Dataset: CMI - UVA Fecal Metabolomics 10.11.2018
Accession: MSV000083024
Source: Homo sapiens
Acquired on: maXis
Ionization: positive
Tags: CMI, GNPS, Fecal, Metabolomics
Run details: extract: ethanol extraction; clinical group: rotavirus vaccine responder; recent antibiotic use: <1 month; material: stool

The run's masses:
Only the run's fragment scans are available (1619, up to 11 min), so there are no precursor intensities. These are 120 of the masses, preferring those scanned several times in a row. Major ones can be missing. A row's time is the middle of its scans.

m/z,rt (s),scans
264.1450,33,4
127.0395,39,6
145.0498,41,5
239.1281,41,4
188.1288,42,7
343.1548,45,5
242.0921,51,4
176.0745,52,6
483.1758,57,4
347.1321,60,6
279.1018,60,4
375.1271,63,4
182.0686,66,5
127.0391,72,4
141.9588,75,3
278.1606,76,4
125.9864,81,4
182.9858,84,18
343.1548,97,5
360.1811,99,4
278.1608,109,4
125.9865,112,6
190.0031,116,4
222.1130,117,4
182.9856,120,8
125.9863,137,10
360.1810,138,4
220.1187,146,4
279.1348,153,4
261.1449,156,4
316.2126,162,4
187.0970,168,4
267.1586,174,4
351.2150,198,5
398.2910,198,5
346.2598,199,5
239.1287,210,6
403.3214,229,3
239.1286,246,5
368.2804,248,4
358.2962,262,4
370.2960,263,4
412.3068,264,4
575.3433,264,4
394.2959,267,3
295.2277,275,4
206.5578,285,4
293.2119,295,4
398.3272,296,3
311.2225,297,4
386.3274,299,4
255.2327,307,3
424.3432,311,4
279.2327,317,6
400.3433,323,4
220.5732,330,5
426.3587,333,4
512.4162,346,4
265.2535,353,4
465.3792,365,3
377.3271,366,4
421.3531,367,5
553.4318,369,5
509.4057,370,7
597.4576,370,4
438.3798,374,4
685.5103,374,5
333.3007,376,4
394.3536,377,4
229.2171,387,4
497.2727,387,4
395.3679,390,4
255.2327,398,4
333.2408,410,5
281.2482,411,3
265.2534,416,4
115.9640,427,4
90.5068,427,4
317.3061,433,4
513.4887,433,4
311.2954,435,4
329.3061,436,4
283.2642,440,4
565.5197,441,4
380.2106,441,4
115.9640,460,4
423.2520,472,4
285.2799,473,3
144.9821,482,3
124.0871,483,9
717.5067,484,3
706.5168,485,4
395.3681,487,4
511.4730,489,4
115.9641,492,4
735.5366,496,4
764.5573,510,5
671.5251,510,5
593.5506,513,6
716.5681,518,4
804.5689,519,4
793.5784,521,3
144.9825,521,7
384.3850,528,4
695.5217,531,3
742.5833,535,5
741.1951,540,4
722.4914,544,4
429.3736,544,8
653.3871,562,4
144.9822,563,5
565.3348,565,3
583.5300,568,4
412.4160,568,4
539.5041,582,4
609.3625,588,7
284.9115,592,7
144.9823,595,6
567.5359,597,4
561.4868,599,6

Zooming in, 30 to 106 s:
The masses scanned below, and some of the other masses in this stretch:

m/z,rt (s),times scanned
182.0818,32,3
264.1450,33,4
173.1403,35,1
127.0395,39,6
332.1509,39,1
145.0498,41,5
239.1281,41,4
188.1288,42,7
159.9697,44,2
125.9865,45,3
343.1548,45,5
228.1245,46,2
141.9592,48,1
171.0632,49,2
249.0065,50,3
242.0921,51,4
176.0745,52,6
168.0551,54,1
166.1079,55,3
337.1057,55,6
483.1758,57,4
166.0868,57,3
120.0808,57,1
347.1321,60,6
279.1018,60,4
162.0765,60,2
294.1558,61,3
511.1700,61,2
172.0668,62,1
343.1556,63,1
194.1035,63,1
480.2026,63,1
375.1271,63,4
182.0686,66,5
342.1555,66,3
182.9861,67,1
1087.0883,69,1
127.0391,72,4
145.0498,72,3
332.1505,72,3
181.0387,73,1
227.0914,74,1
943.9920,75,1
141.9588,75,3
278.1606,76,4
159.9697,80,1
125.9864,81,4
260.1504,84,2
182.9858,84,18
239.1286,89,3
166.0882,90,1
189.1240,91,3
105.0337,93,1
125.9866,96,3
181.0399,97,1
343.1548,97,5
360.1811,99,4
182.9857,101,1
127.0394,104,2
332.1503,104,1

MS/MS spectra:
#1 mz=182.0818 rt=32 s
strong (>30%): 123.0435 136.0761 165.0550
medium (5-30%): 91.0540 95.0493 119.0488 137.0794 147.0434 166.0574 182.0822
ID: Ion formula C9H12NO3+; adduct and structure open. Confidence 1.00. Likely class: Carboxylic acids and derivatives.
Annotated peaks:
  m/z 91.0540 C7H7+ (C2H5NO3 lost)
  m/z 95.0493 C6H7O+ (C3H5NO2 lost)
  m/z 119.0488 C8H7O+ (CH5NO2 lost)
  m/z 123.0435 C7H7O2+ (C2H5NO lost)
  m/z 136.0761 C8H10NO+ (CH2O2 lost)
  m/z 147.0434 C9H7O2+ (H2O + NH3 lost)
  m/z 165.0550 C9H9O3+ (NH3 lost)
  m/z 182.0822 C9H12NO3+ precursor

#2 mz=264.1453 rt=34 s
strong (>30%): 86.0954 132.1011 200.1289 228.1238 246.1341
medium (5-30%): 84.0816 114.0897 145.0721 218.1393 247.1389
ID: Ion C11H22NO6+, likely [M+H]+ of C11H21NO6; structure open. Confidence 0.92. Likely class: Carboxylic acids and derivatives.
Annotated peaks:
  m/z 84.0816 C5H10N+ (C6H12O6 lost)
  m/z 86.0954 C5H12N+ (C6H10O6 lost)
  m/z 132.1011 C6H14NO2+ (C5H8O4 lost)
  m/z 200.1289 C10H18NO3+ (CH2O2 + H2O lost)
  m/z 218.1393 C10H20NO4+ (CH2O2 lost)
  m/z 228.1238 C11H18NO4+ (2 H2O lost)
  m/z 246.1341 C11H20NO5+ (H2O lost)
Ranked candidates for C11H21NO6 [M+H]+:
  CC(C)CC(NCC(=O)C(O)C(O)CO)C(=O)O, p=0.08
  CC(C)CC(NC1OC(CO)C(O)C1O)C(=O)O (in silico), p=0.03
  CC(C)CC(NC(=O)CC(O)C(O)CO)C(=O)O (in silico), p=0.03
  none of these, p=0.86

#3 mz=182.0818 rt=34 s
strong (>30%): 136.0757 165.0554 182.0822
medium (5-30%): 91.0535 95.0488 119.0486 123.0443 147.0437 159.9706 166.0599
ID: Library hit: Tyrosine; C9H11NO3; [M+H]+; NC(Cc1ccc(O)cc1)C(=O)O. Regioisomers cannot be ruled out by MS2. Compound class: Organic acids and derivatives > Carboxylic acids and derivatives.
Annotated peaks:
  m/z 91.0535 C7H7+ (C2H5NO3 lost)
  m/z 95.0488 C6H7O+ (C3H5NO2 lost)
  m/z 119.0486 C8H7O+ (CH5NO2 lost)
  m/z 123.0443 C7H7O2+ (C2H5NO lost)
  m/z 136.0757 C8H10NO+ (CH2O2 lost)
  m/z 147.0437 C9H7O2+ (H2O + NH3 lost)
  m/z 165.0554 C9H9O3+ (NH3 lost)
  m/z 182.0822 C9H12NO3+ precursor

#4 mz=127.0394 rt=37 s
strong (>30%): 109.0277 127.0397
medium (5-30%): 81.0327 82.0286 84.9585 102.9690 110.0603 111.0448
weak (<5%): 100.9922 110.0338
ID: Ion formula C6H7O3+; adduct and structure open. Confidence 1.00.
Annotated peaks:
  m/z 81.0327 C5H5O+ (CH2O2 lost)
  m/z 109.0277 C6H5O2+ (H2O lost)
  m/z 127.0397 C6H7O3+ precursor

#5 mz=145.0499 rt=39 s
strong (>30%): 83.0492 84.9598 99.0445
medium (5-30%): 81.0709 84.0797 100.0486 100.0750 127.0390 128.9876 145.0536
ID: Ion formula C6H9O4+; adduct and structure open. Confidence 0.99.
Annotated peaks:
  m/z 83.0492 C5H7O+ (CH2O3 lost)
  m/z 99.0445 C5H7O2+ (CH2O2 lost)
  m/z 127.0390 C6H7O3+ (H2O lost)

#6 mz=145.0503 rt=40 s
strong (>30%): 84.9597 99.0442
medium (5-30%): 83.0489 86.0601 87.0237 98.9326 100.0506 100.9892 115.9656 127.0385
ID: Ion formula probably C6H9O4+. Some main peaks are unassigned, so the spectrum may be mixed.

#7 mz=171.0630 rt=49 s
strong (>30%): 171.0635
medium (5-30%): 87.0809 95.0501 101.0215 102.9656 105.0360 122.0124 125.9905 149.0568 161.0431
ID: Ion formula C6H12NaO4+; adduct and structure open. Another ion of the same compound would help confirm this. Some main peaks are unassigned, so the spectrum may be mixed.

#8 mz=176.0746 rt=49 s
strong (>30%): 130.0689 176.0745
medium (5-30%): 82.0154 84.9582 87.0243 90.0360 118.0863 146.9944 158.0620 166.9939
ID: Ion C7H14NO2S+, likely [M+H]+ of C7H13NO2S; structure open.

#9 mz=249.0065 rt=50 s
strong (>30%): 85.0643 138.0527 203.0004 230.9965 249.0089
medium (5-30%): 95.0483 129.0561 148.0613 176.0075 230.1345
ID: Mass differences fit H2O to 230.9965, CH2O2 to 203.0004. Formula: undetermined. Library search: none.

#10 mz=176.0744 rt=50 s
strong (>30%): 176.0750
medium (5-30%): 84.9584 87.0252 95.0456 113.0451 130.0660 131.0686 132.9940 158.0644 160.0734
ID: Ion formula C7H14NO2S+; adduct and structure open. This scan alone may not settle the call.

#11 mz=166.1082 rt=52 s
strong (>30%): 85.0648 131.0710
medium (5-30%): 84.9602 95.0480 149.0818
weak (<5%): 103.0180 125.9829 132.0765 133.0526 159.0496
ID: Ion C6H16NO4+, likely [M+NH4]+ of C6H12O4; structure open. This scan alone may not settle the call. Confidence 0.91.
Annotated peaks:
  m/z 85.0648 C5H9O+
  m/z 131.0710 C6H11O3+ (H2O + NH3 lost)
  m/z 149.0818 C6H13O4+ (NH3 lost)
Ranked candidates for C6H12O4 [M+NH4]+:
  Pantoic acid, CC(C)(CO)C(O)C(=O)O, p=0.25
  2,3-Dihydroxy-3-methylpentanoic acid, CCC(C)(O)C(O)C(=O)O, p=0.10
  none of these, p=0.65

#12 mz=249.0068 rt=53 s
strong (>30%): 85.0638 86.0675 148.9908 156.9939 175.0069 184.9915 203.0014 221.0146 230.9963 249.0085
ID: Mass differences fit H2O to 230.9963, CH2O2 to 203.0014, C2H2O3 to 175.0069. Formula: undetermined. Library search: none.

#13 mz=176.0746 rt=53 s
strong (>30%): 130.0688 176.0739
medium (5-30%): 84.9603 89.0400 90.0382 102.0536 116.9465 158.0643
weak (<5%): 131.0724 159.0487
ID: Ion C7H14NO2S+, likely [M+H]+ of C7H13NO2S; structure open. Confidence 0.85. Likely class: Carboxylic acids and derivatives.
Annotated peaks:
  m/z 130.0688 C6H12NS+ (CH2O2 lost)
  m/z 158.0643 C7H12NOS+ (H2O lost)
  m/z 176.0739 C7H14NO2S+ precursor

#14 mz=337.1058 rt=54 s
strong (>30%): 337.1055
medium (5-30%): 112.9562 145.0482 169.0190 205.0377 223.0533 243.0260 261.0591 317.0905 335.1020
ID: Ion formula probably C18H18NaO5+. Another ion of the same compound would help confirm this.

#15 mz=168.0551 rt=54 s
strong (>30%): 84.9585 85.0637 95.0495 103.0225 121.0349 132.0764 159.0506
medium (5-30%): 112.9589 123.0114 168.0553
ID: Low-mass fragments fit 95.0495 C6H7O+. Formula: undetermined. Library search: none.

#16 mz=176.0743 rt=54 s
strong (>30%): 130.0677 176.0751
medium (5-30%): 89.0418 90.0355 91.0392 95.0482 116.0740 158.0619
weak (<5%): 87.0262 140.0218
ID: Ion C7H14NO2S+, likely [M+H]+ of C7H13NO2S; structure open. Confidence 0.83.
Annotated peaks:
  m/z 87.0262 C4H7S+ (C3H7NO2 lost)
  m/z 89.0418 C4H9S+ (C3H5NO2 lost)
  m/z 95.0482 C6H7O+
  m/z 130.0677 C6H12NS+ (CH2O2 lost)
  m/z 176.0751 C7H14NO2S+ precursor

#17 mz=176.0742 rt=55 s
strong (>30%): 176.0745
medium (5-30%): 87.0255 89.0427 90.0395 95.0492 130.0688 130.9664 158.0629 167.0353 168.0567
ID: Ion C7H14NO2S+, likely [M+H]+ of C7H13NO2S; structure open.

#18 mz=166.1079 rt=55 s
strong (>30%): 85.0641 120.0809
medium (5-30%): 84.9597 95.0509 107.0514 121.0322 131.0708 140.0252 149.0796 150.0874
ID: Ion C6H16NO4+, likely [M+NH4]+ of C6H12O4; structure open. This scan alone may not settle the call. Confidence 0.93.
Annotated peaks:
  m/z 85.0641 C5H9O+
  m/z 131.0708 C6H11O3+ (H2O + NH3 lost)
Ranked candidates for C6H12O4 [M+NH4]+:
  Pantoic acid, CC(C)(CO)C(O)C(=O)O, p=0.25
  2,3-Dihydroxy-3-methylpentanoic acid, CCC(C)(O)C(O)C(=O)O, p=0.10
  none of these, p=0.65

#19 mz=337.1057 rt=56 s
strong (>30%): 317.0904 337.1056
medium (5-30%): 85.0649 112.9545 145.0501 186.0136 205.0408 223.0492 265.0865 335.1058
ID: Ion formula probably C18H18NaO5+. Another ion of the same compound would help confirm this.

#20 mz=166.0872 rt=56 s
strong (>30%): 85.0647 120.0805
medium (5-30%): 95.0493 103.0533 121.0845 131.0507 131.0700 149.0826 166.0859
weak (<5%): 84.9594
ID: Ion C9H12NO2+, likely [M+H]+ of C9H11NO2; structure open. Confidence 0.88.
Annotated peaks:
  m/z 85.0647 C5H9O+ (C4H3NO lost)
  m/z 95.0493 C6H7O+ (C3H5NO lost)
  m/z 103.0533 C8H7+ (CH5NO2 lost)
  m/z 120.0805 C8H10N+ (CH2O2 lost)
  m/z 149.0826 C9H11NO+•
  m/z 166.0859 C9H12NO2+ precursor
Ranked candidates:
  Phenylalanine, NC(Cc1ccccc1)C(=O)O as [M+H]+, p=0.16
  Cinnamic acid, O=C(O)C=Cc1ccccc1 as [M+NH4]+, p=0.05
  none of these, p=0.79

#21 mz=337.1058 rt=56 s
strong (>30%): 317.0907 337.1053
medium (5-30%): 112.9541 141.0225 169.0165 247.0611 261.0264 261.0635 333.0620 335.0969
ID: Ion formula probably C18H18NaO5+. Another ion of the same compound would help confirm this.

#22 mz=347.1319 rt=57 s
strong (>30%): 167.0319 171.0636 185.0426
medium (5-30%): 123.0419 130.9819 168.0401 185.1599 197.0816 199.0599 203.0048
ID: Ion formula probably C13H24NaO9+. Confidence 0.57.
Annotated peaks:
  m/z 123.0419 C5H8NaO2+
  m/z 167.0319 C6H8NaO4+ (C7H16O5 lost)
  m/z 171.0636 C6H12NaO4+ (C7H12O5 lost)
  m/z 185.0426 C6H10NaO5+ (C7H14O4 lost)
  m/z 197.0816 C10H13O4+

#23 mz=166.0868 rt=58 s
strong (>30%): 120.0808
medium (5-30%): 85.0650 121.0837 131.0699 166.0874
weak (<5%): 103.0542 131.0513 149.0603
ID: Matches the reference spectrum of Phenylalanine. Formula C9H11NO2, ion [M+H]+, structure NC(Cc1ccccc1)C(=O)O. Belongs to Carboxylic acids and derivatives.
Annotated peaks:
  m/z 103.0542 C8H7+ (CH5NO2 lost)
  m/z 120.0808 C8H10N+ (CH2O2 lost)
  m/z 149.0603 C9H9O2+ (NH3 lost)
  m/z 166.0874 C9H12NO2+ precursor

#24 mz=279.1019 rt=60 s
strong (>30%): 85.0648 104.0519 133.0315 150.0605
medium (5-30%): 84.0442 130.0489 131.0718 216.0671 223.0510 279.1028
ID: [M+H]+ of C10H18N2O5S; best candidate, uncertain: gamma-Glutamylmethionine, CSCCC(NC(=O)CCC(N)C(=O)O)C(=O)O. Confidence 0.52. Likely class: Carboxylic acids and derivatives.
Annotated peaks:
  m/z 84.0442 C4H6NO+ (C6H13NO4S lost)
  m/z 85.0648 C5H9O+ (C5H10N2O4S lost)
  m/z 104.0519 C4H10NS+ (C6H9NO5 lost)
  m/z 130.0489 C5H8NO3+ (C5H11NO2S lost)
  m/z 133.0315 C5H9O2S+ (C5H10N2O3 lost)
  m/z 279.1028 C10H19N2O5S+ precursor
Ranked candidates for C10H18N2O5S [M+H]+:
  gamma-Glutamylmethionine, CSCCC(NC(=O)CCC(N)C(=O)O)C(=O)O, p=0.52
  none of these, p=0.48

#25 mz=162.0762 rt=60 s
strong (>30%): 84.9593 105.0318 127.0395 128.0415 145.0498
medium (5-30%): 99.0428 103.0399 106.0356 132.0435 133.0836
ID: Ion formula C6H12NO4+; adduct and structure open. This scan alone may not settle the call. Some main peaks are unassigned, so the spectrum may be mixed.

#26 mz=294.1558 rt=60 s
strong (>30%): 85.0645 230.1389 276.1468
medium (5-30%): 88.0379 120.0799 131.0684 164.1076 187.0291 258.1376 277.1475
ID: Ion formula C12H24NO7+; adduct and structure open. This scan alone may not settle the call.

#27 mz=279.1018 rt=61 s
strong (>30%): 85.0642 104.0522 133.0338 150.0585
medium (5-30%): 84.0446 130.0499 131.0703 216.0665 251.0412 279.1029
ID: [M+H]+ of C10H18N2O5S; best candidate, uncertain: gamma-Glutamylmethionine, CSCCC(NC(=O)CCC(N)C(=O)O)C(=O)O. Confidence 0.65. Likely class: Carboxylic acids and derivatives.
Annotated peaks:
  m/z 84.0446 C4H6NO+ (C6H13NO4S lost)
  m/z 85.0642 C5H9O+ (C5H10N2O4S lost)
  m/z 104.0522 C4H10NS+ (C6H9NO5 lost)
  m/z 130.0499 C5H8NO3+ (C5H11NO2S lost)
  m/z 131.0703 C6H11O3+ (C4H8N2O2S lost)
  m/z 150.0585 C5H12NO2S+ (C5H7NO3 lost)
  m/z 279.1029 C10H19N2O5S+ precursor
Ranked candidates for C10H18N2O5S [M+H]+:
  gamma-Glutamylmethionine, CSCCC(NC(=O)CCC(N)C(=O)O)C(=O)O, p=0.65
  none of these, p=0.35

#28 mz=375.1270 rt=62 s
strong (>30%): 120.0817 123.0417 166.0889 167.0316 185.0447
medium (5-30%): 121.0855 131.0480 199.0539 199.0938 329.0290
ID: Mass differences fit C6H8O6 to 199.0938. Formula: undetermined. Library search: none.

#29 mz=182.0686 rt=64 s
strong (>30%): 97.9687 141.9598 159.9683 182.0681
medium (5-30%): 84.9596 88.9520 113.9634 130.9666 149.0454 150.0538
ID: Low-mass fragments fit 149.0454 C6H5N4O+. Formula: undetermined. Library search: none.

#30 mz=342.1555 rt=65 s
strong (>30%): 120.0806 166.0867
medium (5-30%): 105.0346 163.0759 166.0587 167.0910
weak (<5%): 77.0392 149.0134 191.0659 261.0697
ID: Ion C16H24NO7+, likely [M+H]+ of C16H23NO7; structure open. Confidence 0.74. Likely class: Carboxylic acids and derivatives.
Annotated peaks:
  m/z 120.0806 C8H10N+
  m/z 163.0759 C10H11O2+ (C6H13NO5 lost)
  m/z 166.0867 C9H12NO2+ (C7H12O5 lost)

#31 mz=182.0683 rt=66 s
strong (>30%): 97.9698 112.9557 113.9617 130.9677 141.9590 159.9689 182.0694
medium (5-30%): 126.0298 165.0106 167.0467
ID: Formula: undetermined. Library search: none.

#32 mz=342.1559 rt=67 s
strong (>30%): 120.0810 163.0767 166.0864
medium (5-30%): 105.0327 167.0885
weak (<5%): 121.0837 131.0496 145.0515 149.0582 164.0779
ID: Ion C16H24NO7+, likely [M+H]+ of C16H23NO7; structure open. Confidence 0.75. Likely class: Carboxylic acids and derivatives.
Annotated peaks:
  m/z 105.0327 C7H5O+
  m/z 120.0810 C8H10N+
  m/z 131.0496 C9H7O+
  m/z 166.0864 C9H12NO2+ (C7H12O5 lost)

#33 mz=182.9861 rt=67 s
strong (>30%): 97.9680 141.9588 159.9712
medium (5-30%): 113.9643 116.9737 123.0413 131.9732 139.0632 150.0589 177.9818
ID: Likely inorganic or metal-containing ion. This scan alone may not settle the call. Confidence 0.77.

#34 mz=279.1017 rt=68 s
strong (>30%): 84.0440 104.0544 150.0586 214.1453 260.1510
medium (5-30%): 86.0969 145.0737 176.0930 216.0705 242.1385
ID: Ion formula probably C10H19N2O5S+.

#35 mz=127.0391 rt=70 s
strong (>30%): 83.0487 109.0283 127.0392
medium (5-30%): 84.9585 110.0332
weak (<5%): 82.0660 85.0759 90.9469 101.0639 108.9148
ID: Ion formula probably C6H7O3+. This scan alone may not settle the call. Confidence 0.69.
Annotated peaks:
  m/z 83.0487 C5H7O+ (CO2 lost)
  m/z 109.0283 C6H5O2+ (H2O lost)
  m/z 127.0392 C6H7O3+ precursor

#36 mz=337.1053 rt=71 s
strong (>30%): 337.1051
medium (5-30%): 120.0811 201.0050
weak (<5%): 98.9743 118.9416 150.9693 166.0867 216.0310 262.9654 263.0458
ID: Low-mass fragments fit 166.0867 C9H12NO2+, 120.0811 C8H10N+. Formula: undetermined. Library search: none.

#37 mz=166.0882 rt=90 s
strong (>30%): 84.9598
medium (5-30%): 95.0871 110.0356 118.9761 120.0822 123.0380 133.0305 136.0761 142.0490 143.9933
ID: Mass differences fit CH2O to 136.0761, CH2O2 to 120.0822. Low-mass fragments fit 136.0761 C8H10NO+. Formula: undetermined. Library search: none.

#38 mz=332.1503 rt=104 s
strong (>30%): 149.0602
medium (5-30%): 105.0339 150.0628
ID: Diethylene glycol dibenzoate, O=C(OCCOCCOC(=O)c1ccccc1)c1ccccc1; C18H18O5, [M+NH4]+. No standard was run. Confidence 0.96. Likely class: Benzene and substituted derivatives.
Annotated peaks:
  m/z 105.0339 C7H5O+ benzoyl
  m/z 149.0602 C9H9O2+ (*CCOC(=O)c1ccccc1)
Ranked candidates for C18H18O5 [M+NH4]+:
  Diethylene glycol dibenzoate, O=C(OCCOCCOC(=O)c1ccccc1)c1ccccc1, p=0.96
  none of these, p=0.04

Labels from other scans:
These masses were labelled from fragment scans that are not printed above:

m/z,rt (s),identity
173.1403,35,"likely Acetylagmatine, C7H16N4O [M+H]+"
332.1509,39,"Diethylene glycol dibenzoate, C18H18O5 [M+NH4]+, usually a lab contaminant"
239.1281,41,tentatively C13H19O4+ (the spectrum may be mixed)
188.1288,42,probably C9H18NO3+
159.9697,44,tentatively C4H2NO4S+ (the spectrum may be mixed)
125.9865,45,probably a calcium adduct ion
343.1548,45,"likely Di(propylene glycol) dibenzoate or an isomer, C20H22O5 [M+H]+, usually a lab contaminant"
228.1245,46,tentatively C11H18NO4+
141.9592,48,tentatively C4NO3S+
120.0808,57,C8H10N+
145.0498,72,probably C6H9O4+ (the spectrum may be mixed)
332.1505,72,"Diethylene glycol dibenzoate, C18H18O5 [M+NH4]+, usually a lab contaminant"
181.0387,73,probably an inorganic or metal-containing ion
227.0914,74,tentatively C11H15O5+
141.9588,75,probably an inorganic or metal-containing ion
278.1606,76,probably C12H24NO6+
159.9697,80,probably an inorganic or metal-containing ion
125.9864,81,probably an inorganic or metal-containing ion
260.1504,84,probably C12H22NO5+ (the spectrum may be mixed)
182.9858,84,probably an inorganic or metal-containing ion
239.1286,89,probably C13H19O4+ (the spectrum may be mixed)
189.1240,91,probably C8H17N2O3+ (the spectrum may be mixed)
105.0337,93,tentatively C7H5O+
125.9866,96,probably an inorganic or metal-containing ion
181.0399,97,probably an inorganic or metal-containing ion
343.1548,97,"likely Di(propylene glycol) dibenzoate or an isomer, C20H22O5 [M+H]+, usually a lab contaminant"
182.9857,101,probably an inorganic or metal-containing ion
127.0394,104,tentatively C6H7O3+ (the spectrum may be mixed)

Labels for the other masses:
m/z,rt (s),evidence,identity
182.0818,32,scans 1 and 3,"putatively Tyrosine, C9H11NO3 [M+H]+"
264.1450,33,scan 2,probably C11H21NO6 [M+H]+
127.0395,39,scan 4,C6H7O3+
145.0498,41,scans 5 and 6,C6H9O4+
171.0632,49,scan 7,probably C6H12NaO4+ (the spectrum may be mixed)
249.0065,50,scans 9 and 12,unlabelled
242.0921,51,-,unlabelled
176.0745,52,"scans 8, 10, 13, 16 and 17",probably C7H13NO2S [M+H]+
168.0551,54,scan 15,unlabelled
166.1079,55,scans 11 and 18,probably C6H12O4 [M+NH4]+
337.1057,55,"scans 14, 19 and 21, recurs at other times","tentatively C18H18NaO5+ (perhaps background, or a peak's tail)"
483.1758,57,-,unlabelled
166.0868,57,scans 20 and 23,"putatively Phenylalanine, C9H11NO2 [M+H]+"
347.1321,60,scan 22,tentatively C13H24NaO9+
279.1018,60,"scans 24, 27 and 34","tentatively gamma-Glutamylmethionine, C10H18N2O5S [M+H]+"
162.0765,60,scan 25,probably C6H12NO4+ (the spectrum may be mixed)
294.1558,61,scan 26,probably C12H24NO7+
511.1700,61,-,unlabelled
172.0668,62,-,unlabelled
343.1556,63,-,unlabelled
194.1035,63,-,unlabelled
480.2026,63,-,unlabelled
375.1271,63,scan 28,unlabelled
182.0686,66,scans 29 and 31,unlabelled
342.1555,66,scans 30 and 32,probably C16H23NO7 [M+H]+
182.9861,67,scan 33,probably an inorganic or metal-containing ion
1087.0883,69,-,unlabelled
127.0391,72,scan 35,tentatively C6H7O3+
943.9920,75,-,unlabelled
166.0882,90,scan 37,unlabelled
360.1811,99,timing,"probably [M+NH4]+ of the molecule that gives 343.1548 (likely Di(propylene glycol) dibenzoate or an isomer), usually a lab contaminant"
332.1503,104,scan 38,"Diethylene glycol dibenzoate, C18H18O5 [M+NH4]+, usually a lab contaminant"

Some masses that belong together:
- At 97 s, 2 masses probably come from one molecule, likely Di(propylene glycol) dibenzoate or an isomer (C20H22O5), usually a lab contaminant: 343.1548 [M+H]+ and 360.1811 [M+NH4]+.